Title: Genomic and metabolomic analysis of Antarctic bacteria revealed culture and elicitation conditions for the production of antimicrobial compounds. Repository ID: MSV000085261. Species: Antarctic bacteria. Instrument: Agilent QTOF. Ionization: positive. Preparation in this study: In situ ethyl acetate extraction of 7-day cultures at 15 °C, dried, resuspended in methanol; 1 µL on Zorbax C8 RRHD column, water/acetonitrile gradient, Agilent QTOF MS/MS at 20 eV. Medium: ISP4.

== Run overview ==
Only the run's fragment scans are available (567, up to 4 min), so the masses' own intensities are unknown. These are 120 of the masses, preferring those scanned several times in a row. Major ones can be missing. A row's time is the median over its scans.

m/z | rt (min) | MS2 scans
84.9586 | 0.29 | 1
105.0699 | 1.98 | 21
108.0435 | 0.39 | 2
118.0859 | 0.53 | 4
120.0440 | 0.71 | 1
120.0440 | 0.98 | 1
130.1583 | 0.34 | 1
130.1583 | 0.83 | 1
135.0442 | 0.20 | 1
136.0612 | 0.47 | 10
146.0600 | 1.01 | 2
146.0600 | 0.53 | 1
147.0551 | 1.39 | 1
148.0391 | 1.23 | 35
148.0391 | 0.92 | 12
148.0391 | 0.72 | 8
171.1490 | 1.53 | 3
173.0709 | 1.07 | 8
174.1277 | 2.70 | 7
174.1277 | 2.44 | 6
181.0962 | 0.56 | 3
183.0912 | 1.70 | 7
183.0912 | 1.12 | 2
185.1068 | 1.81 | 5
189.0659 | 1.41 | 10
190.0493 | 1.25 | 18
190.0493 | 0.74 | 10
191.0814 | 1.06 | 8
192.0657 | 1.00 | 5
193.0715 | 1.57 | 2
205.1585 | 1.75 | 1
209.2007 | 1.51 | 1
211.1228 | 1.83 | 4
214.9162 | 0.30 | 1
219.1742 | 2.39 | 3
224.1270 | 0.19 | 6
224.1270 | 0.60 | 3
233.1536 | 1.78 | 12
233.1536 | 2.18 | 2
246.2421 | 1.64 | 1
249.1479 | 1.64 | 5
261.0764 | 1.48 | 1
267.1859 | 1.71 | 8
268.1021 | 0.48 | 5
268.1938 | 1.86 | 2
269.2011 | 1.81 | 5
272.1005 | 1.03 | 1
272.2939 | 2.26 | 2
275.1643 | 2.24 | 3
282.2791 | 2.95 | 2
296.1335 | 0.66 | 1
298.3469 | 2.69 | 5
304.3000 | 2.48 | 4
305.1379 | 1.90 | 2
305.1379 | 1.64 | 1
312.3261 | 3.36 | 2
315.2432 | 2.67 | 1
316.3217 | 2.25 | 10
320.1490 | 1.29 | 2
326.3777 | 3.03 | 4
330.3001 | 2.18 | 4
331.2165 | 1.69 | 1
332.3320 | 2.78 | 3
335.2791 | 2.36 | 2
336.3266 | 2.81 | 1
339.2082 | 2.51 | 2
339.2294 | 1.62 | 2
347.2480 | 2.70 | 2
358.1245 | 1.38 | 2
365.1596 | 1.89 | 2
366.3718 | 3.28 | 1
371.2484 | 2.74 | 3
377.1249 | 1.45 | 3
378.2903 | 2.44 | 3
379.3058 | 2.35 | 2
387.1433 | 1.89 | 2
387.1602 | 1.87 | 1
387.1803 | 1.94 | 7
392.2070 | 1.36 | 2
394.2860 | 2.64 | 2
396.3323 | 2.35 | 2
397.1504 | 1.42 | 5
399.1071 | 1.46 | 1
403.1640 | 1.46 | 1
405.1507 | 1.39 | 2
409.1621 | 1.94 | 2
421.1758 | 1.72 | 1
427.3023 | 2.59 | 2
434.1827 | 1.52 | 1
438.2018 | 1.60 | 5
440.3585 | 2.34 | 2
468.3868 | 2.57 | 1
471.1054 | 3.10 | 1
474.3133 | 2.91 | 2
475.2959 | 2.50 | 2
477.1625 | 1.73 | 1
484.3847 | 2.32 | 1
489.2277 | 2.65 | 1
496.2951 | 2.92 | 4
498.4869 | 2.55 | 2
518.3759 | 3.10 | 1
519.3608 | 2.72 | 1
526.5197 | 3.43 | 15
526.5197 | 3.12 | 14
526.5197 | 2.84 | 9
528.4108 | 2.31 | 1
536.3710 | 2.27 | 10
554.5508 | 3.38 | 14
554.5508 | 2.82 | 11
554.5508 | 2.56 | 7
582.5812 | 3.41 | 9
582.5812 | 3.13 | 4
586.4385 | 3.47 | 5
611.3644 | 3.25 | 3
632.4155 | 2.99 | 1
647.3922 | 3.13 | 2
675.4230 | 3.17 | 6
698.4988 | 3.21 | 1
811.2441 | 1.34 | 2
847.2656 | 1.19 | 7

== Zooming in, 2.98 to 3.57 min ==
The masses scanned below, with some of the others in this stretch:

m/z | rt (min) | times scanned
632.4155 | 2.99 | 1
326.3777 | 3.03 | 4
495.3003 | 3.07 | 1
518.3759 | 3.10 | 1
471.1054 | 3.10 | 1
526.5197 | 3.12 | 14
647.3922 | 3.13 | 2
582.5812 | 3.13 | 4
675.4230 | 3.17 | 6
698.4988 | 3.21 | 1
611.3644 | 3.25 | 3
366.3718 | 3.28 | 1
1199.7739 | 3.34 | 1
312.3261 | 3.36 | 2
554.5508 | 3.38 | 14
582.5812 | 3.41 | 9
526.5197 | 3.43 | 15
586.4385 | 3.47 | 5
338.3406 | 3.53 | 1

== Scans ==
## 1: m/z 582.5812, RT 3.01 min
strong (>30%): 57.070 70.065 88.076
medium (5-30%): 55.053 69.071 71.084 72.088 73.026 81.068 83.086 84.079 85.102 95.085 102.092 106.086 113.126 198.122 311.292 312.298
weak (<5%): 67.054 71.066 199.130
Candidate ion formulas, none certain: C37H76NO3+ 0.69. If right, neutral C37H75NO3, [M+H]+. Assuming C37H76NO3+: assigned product ions: 311.292 C20H39O2+, 199.130 C11H19O3+, 106.086 C4H12NO2+, 102.092 C5H12NO+, 95.085 C7H11+, 88.076 C4H10NO+, 85.102 C6H13+, 83.086 C6H11+, 81.068 C6H9+, 71.084 C5H11+, 70.065 C4H8N+, 69.071 C5H9+, 67.054 C5H7+, 57.070 C4H9+, 55.053 C4H7+.

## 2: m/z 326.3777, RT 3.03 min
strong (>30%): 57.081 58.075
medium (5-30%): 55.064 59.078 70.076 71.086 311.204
Ion formula probably C22H48N+. A better scan would help confirm this. Much of the strong signal is not assigned to this ion.

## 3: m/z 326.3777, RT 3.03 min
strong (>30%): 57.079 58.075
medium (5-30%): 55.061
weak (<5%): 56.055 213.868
Ion formula probably C22H48N+. A better scan would help confirm this. Much of the strong signal is not assigned to this ion.

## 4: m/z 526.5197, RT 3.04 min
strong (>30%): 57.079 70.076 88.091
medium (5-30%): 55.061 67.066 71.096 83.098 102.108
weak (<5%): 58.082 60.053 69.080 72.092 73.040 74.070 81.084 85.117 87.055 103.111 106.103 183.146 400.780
The ion is C33H68NO3+. A better scan would help confirm this. Much of the strong signal is not assigned to this ion.

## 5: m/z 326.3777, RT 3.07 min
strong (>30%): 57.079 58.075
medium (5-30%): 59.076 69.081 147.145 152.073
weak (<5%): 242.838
Ion formula probably C22H48N+. A better scan would help confirm this. Much of the strong signal is not assigned to this ion.

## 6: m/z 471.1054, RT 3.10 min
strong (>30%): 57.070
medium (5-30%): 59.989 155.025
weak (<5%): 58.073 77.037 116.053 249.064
Candidate ion formulas, none certain: C19H23N2O10S+ 0.23. Fragments with one fitting formula: 57.070 C4H9+.

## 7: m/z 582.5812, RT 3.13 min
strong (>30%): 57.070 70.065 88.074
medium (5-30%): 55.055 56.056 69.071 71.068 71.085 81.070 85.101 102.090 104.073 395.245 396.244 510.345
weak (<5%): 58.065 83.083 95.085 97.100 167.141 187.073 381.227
Candidate ion formulas, none certain: C37H76NO3+ 0.79. If right, neutral C37H75NO3, [M+H]+. Assuming C37H76NO3+: assigned product ions: 167.141 C11H19O+, 102.090 C5H12NO+, 97.100 C7H13+, 95.085 C7H11+, 88.074 C4H10NO+, 85.101 C6H13+, 81.070 C6H9+, 71.085 C5H11+, 70.065 C4H8N+, 69.071 C5H9+, 57.070 C4H9+, 55.055 C4H7+.

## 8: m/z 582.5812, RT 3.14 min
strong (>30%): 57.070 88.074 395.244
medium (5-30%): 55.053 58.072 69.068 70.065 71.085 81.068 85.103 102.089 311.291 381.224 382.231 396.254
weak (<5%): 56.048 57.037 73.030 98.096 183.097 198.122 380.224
Fragments with one fitting formula: 88.074 C4H10NO+, 71.085 C5H11+, 70.065 C4H8N+, 69.068 C5H9+, 57.070 C4H9+, 55.053 C4H7+. Commonly read as 70.065 (proline immonium), though other structures fit.

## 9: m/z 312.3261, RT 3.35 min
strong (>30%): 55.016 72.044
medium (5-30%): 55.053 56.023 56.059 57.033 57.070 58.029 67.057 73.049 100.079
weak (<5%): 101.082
Ion C20H42NO+, likely [M+H]+ of C20H41NO; structure open.
Peaks:
- 55.016: C3H3O+
- 55.053: C4H7+
- 57.033: C3H5O+
- 57.070: C4H9+
- 58.029: C2H4NO+
- 72.044: C3H6NO+
Possible structures for C20H41NO [M+H]+ (probability):
- 0.43 N,N-dimethyloctadecanamide, CCCCCCCCCCCCCCCCCC(=O)N(C)C
- 0.57 not listed

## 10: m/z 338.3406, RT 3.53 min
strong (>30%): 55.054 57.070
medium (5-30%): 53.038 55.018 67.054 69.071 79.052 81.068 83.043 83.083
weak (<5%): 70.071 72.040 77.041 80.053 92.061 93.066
The ion is C22H44NO+.
Peaks:
- 53.038: C4H5+
- 55.018: C3H3O+
- 55.054: C4H7+
- 57.070: C4H9+
- 67.054: C5H7+
- 69.071: C5H9+

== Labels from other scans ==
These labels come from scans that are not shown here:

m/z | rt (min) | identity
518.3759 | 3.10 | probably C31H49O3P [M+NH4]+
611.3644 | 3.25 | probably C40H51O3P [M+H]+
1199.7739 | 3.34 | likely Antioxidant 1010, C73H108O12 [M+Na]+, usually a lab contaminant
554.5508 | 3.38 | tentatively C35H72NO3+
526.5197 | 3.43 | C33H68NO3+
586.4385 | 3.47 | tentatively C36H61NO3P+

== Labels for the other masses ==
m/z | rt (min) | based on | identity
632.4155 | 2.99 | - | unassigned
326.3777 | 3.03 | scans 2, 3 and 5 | tentatively C22H48N+ (the spectrum may be mixed)
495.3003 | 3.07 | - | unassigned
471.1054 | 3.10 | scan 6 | unassigned
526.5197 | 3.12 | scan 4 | probably C33H68NO3+ (the spectrum may be mixed)
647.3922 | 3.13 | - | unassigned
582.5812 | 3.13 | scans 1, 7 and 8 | unassigned
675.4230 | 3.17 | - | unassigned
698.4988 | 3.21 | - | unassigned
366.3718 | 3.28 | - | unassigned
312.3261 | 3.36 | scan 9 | probably C20H41NO [M+H]+
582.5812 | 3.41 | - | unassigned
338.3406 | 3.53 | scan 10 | C22H44NO+